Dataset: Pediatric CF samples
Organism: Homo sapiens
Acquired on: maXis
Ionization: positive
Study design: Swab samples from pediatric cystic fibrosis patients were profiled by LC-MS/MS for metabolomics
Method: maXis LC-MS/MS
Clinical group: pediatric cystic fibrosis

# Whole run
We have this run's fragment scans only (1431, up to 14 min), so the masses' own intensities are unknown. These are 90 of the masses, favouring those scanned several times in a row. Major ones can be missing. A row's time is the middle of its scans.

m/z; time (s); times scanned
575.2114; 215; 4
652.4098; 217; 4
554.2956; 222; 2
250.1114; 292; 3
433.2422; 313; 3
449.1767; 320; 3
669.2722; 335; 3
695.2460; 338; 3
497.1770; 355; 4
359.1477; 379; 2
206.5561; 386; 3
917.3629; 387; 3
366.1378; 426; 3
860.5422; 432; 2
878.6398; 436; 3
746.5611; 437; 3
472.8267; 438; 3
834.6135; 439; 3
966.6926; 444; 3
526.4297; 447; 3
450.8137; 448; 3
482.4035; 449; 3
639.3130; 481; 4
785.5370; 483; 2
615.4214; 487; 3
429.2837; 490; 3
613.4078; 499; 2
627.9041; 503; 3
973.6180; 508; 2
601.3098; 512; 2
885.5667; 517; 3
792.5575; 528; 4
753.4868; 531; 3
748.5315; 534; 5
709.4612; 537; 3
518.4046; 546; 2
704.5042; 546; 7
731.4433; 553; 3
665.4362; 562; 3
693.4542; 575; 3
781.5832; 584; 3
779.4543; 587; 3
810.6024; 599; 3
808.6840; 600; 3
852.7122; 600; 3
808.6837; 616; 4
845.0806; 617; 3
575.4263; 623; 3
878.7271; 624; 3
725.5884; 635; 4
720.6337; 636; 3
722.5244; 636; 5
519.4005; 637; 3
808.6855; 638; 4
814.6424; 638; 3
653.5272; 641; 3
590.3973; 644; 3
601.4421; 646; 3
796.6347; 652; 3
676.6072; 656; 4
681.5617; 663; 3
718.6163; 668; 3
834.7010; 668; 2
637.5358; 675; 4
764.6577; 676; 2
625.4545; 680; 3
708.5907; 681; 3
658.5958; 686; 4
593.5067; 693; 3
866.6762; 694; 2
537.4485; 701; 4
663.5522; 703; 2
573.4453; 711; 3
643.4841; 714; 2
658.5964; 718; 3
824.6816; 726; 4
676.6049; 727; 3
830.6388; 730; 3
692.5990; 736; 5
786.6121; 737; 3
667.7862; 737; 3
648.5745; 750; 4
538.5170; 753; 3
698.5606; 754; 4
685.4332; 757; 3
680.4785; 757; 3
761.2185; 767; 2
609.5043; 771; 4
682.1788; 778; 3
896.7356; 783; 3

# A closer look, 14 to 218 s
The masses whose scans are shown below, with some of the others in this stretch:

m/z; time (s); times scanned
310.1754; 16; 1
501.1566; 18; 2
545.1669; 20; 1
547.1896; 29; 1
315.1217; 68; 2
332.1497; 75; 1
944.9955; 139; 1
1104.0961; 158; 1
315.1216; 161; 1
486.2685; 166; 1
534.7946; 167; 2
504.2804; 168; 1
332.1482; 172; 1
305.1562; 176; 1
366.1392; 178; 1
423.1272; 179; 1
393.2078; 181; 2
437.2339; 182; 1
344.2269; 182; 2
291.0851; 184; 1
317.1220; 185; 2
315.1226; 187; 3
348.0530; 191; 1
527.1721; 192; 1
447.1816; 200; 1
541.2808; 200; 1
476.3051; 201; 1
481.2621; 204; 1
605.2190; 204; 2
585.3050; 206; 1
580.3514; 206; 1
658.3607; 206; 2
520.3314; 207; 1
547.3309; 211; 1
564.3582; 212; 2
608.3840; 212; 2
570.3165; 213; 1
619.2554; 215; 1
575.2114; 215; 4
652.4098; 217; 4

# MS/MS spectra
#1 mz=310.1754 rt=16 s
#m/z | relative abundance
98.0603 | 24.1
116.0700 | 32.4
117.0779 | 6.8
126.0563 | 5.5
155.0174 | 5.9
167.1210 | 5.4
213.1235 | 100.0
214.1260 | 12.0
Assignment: Formula candidates: C15H24N3O4+, score 0.67. If right, neutral C15H23N3O4, [M+H]+. Assuming C15H24N3O4+: assigned ions: 213.1235 C10H17N2O3+, 116.0700 C5H10NO2+, 98.0603 C5H8NO+.

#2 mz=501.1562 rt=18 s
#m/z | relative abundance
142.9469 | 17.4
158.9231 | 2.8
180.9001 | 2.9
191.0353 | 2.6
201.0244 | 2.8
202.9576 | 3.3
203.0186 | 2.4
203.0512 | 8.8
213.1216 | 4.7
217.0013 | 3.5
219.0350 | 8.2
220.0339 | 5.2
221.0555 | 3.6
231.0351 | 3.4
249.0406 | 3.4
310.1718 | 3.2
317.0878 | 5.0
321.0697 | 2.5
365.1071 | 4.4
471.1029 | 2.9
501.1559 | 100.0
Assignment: Best ion formula, uncertain: C20H30NaO13+. This scan alone may not settle the call.

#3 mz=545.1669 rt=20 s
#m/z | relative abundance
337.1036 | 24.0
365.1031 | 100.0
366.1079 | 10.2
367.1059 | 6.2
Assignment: Best ion formula, uncertain: C18H34NaO17+. Another ion of the same compound would help confirm this.
Peak formulas, by exact mass: 365.1031: C12H22NaO11+

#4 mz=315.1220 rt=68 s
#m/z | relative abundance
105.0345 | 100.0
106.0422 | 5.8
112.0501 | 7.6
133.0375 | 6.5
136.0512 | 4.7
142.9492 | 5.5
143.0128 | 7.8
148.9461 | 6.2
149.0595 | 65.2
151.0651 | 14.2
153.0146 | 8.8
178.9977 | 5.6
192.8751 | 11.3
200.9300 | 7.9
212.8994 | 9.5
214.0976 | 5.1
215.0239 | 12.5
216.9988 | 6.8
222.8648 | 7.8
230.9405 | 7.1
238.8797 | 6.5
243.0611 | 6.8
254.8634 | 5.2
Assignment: Best ion formula, uncertain: C18H19O5+.

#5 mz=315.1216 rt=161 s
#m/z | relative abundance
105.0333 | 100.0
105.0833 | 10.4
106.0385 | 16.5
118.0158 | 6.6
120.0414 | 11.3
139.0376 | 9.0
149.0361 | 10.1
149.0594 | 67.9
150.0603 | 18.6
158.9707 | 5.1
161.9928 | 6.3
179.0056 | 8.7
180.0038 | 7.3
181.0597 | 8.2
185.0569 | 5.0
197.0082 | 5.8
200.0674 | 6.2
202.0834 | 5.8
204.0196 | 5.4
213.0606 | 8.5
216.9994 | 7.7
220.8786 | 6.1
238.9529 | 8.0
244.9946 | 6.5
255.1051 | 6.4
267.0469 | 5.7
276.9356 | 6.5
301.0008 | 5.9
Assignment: [M+H]+ of C18H18O5; probably Diethylene glycol dibenzoate, O=C(OCCOCCOC(=O)c1ccccc1)c1ccccc1 or a near isomer. Likely class: Benzene and substituted derivatives.
Peak formulas, by exact mass: 105.0333: C7H5O+ | 139.0376: C7H7O3+ | 149.0594: C9H9O2+
Structure candidates for C18H18O5 [M+H]+, most likely first: 49% Diethylene glycol dibenzoate, O=C(OCCOCCOC(=O)c1ccccc1)c1ccccc1 | 6% 2-[2-(2-benzoyloxyethoxy)ethyl]benzoic acid, O=C(OCCOCCc1ccccc1C(=O)O)c1ccccc1 | 45% not listed

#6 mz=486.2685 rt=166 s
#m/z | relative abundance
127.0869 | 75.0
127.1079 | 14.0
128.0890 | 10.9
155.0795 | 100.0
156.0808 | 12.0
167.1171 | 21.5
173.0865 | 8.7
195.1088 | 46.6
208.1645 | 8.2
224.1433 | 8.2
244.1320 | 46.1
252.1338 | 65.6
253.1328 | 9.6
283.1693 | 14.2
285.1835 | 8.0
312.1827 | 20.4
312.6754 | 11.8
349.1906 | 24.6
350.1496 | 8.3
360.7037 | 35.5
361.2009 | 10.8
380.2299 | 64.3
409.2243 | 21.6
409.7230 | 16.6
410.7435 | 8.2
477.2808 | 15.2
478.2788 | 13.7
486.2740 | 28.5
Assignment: By mass alone: 127.0869 C6H11N2O+.

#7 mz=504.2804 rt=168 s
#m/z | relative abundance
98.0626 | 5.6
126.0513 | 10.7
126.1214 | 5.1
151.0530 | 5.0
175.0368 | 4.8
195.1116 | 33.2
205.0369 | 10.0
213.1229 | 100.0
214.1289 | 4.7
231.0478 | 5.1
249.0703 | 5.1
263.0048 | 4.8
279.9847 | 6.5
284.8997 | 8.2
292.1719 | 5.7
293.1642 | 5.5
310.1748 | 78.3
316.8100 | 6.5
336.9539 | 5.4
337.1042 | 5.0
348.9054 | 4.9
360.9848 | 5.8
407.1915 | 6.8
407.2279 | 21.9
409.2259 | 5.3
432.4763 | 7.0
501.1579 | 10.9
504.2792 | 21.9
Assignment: Best ion formula, uncertain: C25H38N5O6+.
Peak formulas, by exact mass: 151.0530: C12H7+ | 195.1116: C10H15N2O2+ | 213.1229: C10H17N2O3+ | 293.1642: C19H21N2O+ | 310.1748: C15H24N3O4+ | 407.1915: C19H27N4O6+ | 407.2279: C20H31N4O5+ | 504.2792: precursor
Structure candidates for C25H37N5O6 [M+H]+, most likely first: 20% O=C(O)C1CCCN1C(=O)C1CCCN1C(=O)C1CCCN1C(=O)C1CCCN1C(=O)C1CCCN1 | 80% not listed

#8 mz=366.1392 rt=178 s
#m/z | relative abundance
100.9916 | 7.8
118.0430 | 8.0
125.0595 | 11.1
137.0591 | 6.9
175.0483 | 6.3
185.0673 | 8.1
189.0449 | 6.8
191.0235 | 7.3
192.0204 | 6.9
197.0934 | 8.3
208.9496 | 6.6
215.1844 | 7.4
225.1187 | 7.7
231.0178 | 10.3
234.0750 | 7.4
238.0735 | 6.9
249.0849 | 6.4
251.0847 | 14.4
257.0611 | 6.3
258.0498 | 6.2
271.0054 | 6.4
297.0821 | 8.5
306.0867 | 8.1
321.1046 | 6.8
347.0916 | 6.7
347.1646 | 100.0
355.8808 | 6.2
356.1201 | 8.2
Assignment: By mass alone: 125.0595 C7H9O2+.

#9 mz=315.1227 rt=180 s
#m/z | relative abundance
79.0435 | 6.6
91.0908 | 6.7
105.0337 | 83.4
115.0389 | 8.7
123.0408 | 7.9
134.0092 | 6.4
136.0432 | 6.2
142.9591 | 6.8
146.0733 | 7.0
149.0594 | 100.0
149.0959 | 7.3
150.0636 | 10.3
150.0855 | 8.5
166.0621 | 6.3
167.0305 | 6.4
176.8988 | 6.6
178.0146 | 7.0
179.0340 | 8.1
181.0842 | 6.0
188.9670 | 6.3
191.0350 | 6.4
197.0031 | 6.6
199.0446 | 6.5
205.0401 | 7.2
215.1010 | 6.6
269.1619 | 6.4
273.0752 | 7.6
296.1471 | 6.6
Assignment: [M+H]+ of C18H18O5; probably Diethylene glycol dibenzoate, O=C(OCCOCCOC(=O)c1ccccc1)c1ccccc1 or a near isomer.
Peak formulas, by exact mass: 105.0337: C7H5O+ | 115.0389: C5H7O3+ | 149.0594: C9H9O2+ | 149.0959: C10H13O+ | 179.0340: C9H7O4+ | 273.0752: C15H13O5+
Structure candidates for C18H18O5 [M+H]+, most likely first: 43% Diethylene glycol dibenzoate, O=C(OCCOCCOC(=O)c1ccccc1)c1ccccc1 | 57% not listed

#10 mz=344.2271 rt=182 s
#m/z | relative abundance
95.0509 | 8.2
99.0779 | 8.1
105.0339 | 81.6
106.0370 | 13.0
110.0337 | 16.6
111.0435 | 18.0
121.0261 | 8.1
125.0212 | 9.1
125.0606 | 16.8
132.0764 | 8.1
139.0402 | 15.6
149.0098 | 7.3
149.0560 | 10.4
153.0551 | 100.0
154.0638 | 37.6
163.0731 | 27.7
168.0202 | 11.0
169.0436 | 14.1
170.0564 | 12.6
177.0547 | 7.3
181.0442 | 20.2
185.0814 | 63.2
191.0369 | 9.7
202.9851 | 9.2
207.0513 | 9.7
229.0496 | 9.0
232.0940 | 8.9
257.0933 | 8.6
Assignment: Best ion formula, uncertain: C14H34NO8+. This scan alone may not settle the call.

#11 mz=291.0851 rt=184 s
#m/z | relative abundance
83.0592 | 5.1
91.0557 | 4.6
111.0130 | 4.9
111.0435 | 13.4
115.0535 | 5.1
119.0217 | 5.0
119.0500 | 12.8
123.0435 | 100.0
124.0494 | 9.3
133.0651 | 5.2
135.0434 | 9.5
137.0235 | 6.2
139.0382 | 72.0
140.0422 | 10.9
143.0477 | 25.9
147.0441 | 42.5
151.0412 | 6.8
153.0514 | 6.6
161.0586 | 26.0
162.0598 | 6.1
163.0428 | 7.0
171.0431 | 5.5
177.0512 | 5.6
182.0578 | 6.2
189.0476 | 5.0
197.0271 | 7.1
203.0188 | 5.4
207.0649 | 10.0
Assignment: C15H14O6, [M+H]+: epicatechin or an isomer (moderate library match). c1c(O)cc2c(c1O)CC(O)C(c1ccc(O)c(O)c1)O2 Could also be 3`,4,4`,5,7-Pentahydroxyflavan (Oc1cc(O)c2c(c1)OC(c1ccc(O)c(O)c1)CC2O). Compound class: Phenylpropanoids and polyketides / Flavonoids.
Peak formulas, by exact mass: 111.0435: C6H7O2+ | 115.0535: C9H7+ | 123.0435: C7H7O2+ | 133.0651: C9H9O+ | 135.0434: C8H7O2+ | 137.0235: C7H5O3+ | 139.0382: C7H7O3+ | 147.0441: C9H7O2+ | 161.0586: C10H9O2+ | 207.0649: C11H11O4+

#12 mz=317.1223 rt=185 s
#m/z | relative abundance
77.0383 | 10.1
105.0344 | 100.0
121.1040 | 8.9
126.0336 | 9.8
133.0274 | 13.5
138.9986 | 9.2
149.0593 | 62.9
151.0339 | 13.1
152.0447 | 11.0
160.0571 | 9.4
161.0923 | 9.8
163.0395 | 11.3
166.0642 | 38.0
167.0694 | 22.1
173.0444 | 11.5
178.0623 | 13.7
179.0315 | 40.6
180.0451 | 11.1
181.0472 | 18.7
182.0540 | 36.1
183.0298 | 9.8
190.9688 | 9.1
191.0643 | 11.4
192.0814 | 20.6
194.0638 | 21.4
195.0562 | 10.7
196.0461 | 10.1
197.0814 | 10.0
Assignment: By mass alone: 152.0447 C6H6N3O2+, 77.0383 C6H5+.

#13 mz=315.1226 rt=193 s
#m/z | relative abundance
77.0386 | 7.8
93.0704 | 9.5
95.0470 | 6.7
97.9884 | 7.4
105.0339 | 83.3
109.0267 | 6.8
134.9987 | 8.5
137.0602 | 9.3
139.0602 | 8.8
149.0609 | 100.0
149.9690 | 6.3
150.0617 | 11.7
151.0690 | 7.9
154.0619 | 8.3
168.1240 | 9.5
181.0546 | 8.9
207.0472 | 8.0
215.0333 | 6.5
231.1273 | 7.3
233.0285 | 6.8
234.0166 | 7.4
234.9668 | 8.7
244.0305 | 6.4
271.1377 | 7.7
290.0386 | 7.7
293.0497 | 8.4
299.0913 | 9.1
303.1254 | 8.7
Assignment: The ion is C18H19O5+.

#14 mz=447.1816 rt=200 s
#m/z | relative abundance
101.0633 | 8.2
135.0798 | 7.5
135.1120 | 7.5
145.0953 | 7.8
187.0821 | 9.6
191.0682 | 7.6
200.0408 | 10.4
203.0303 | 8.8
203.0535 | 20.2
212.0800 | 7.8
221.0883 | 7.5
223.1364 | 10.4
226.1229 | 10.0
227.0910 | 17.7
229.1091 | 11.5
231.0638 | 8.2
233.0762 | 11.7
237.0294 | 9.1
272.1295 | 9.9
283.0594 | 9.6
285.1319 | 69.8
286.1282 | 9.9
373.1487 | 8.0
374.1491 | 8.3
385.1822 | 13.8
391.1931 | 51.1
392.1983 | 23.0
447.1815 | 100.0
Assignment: By mass alone: 135.1120 C5H15N2O2+.

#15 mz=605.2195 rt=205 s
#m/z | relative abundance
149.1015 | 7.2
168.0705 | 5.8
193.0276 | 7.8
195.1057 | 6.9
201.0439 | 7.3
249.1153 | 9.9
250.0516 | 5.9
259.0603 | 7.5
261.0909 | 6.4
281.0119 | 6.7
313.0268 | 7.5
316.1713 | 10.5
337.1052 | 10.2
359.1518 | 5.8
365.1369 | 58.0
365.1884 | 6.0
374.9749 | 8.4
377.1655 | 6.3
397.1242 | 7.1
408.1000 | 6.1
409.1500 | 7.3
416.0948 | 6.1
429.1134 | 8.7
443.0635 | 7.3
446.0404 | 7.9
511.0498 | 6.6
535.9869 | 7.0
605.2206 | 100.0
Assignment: Best ion formula, uncertain: C28H38NaO13+. This scan alone may not settle the call.

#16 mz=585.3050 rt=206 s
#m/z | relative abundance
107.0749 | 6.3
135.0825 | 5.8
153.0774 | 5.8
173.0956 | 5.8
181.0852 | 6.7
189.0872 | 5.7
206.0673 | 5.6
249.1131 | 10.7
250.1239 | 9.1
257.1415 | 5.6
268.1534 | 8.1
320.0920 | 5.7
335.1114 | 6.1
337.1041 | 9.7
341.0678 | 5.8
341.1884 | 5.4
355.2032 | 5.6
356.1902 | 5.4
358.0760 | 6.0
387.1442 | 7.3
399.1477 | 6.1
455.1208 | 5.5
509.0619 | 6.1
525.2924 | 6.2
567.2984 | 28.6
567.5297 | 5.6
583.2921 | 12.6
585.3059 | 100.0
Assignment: Best ion formula, uncertain: C34H41N4O5+. This scan alone may not settle the call.
Peak formulas, by exact mass: 153.0774: C6H9N4O+ | 173.0956: C12H13O+ | 181.0852: C10H13O3+ | 189.0872: C7H13N2O4+ | 206.0673: C10H10N2O3+• | 249.1131: C15H13N4+ | 257.1415: C16H19NO2+• | 268.1534: C14H22NO4+ | 320.0920: C19H14NO4+ | 335.1114: C18H15N4O3+ | 337.1041: C18H15N3O4+• | 341.0678: C21H11NO4+• | 341.1884: C25H25O+ | 387.1442: C22H19N4O3+ | 585.3059: precursor
Structure candidates for C34H40N4O5 [M+H]+, most likely first: 9% CCc1c2[nH]c(c1C)C=C1NC(=Cc3[nH]c(c(C)c3CCC(=O)O)C=c3[nH]c(c(C)c3CC)=C2)C2(CCC(=O)O2)C1(C)O | 7% CCc1c2[nH]c(c1C)C=c1[nH]c(c(C)c1CC)=Cc1[nH]c(c(CCC(=O)O)c1C)C=C1NC(=C2)C(C)(O)C12CCC(=O)O2 | 3% C=Cc1c(C)c2[nH]c1=Cc1[nH]c(c(CC)c1C)CC1NC(=Cc3[nH]c(c(C)c3CCC(=O)O)C=2)C2(CCC(=O)O2)C1(C)O | 3% CCc1c2[nH]c(c1C)C=c1[nH]c(c(CCC(=O)O)c1C)=Cc1[nH]c(c(C)c1CCC(=O)O)C=C1NC(=C2)C(C)(CC)C1=O | 78% not listed

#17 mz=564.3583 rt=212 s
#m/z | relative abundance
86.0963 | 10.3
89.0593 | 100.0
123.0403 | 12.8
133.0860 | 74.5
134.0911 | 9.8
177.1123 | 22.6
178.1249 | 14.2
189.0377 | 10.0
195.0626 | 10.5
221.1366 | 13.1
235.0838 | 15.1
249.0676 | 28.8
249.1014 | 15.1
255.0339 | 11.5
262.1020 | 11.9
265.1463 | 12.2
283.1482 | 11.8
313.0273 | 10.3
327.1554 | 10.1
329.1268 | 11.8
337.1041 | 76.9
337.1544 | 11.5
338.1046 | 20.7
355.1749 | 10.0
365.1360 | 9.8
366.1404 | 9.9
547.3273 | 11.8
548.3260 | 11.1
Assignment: Likely dodecaethylene glycol, OCCOCCOCCOCCOCCOCCOCCOCCOCCOCCOCCOCCO (C24H50O13, [M+NH4]+). This scan alone may not settle the call.
Peak formulas, by exact mass: 89.0593: C4H9O2+ (piece *CCOCCO) | 133.0860: C6H13O3+ (piece *CCOCCOCCO) | 177.1123: C8H17O4+ (piece *CCOCCOCCOCCO) | 221.1366: C10H21O5+ (piece *CCOCCOCCOCCOCCO) | 235.0838: C12H13NO4+• | 255.0339: C7H11O10+ | 265.1463: C18H19NO+• | 283.1482: C22H19+ | 548.3260: C23H50NO13+
Structure candidates for C24H50O13 [M+NH4]+, most likely first: 79% dodecaethylene glycol, OCCOCCOCCOCCOCCOCCOCCOCCOCCOCCOCCOCCO | 4% COC(COCCOCCOCCOCCOCCOCCOCCOCCOCCOCCO)OC | 17% not listed

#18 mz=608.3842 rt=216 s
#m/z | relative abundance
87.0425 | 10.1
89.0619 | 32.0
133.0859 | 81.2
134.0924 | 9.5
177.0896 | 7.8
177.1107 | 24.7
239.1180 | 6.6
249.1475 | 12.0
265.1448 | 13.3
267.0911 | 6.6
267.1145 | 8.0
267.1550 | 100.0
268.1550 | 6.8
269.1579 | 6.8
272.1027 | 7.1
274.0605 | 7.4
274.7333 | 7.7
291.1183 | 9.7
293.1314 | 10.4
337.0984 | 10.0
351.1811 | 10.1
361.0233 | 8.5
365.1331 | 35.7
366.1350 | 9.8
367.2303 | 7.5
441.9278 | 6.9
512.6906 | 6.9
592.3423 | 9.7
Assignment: The ion is C26H58NO14+. This scan alone may not settle the call. Some main peaks are unassigned, so the spectrum may be mixed.

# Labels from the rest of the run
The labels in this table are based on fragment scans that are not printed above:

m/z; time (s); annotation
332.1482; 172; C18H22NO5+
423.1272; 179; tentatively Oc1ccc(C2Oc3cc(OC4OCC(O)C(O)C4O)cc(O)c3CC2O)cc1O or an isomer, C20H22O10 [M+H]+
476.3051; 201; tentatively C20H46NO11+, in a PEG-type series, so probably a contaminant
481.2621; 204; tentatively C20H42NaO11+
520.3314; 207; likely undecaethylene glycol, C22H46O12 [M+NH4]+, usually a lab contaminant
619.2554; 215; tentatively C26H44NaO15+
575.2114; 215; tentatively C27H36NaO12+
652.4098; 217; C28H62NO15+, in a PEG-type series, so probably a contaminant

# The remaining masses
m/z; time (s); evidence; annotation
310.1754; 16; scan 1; unknown
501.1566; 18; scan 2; tentatively C20H30NaO13+
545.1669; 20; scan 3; tentatively C18H34NaO17+
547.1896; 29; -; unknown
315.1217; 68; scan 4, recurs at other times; tentatively C18H19O5+ (perhaps background, or a peak's tail)
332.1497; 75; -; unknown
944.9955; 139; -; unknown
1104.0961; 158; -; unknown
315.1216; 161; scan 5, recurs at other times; likely Diethylene glycol dibenzoate or an isomer, C18H18O5 [M+H]+, usually a lab contaminant (perhaps background, or a peak's tail)
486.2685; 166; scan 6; unknown
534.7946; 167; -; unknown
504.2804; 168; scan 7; tentatively C25H38N5O6+
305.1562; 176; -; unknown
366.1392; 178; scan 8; unknown
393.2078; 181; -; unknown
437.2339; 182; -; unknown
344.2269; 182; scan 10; tentatively C14H34NO8+
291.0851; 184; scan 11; tentatively epicatechin or an isomer, C15H14O6 [M+H]+
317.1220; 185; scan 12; unknown
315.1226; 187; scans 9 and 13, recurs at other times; likely Diethylene glycol dibenzoate or an isomer, C18H18O5 [M+H]+, usually a lab contaminant (perhaps background, or a peak's tail)
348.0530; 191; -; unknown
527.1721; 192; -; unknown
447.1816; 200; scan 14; unknown
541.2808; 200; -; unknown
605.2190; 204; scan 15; tentatively C28H38NaO13+
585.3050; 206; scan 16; tentatively C34H41N4O5+
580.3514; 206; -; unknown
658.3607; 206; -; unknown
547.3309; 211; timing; probably [M+H]+ of the molecule that gives 564.3582 (likely dodecaethylene glycol), usually a lab contaminant
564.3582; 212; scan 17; likely dodecaethylene glycol, C24H50O13 [M+NH4]+, usually a lab contaminant
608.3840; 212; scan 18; probably C26H58NO14+ (the spectrum may be mixed), in a PEG-type series, so probably a contaminant
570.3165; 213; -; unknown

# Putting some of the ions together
- At 212 s, 2 masses probably come from one molecule, likely dodecaethylene glycol (C24H50O13), usually a lab contaminant: 564.3582 [M+NH4]+ and 547.3309 [M+H]+.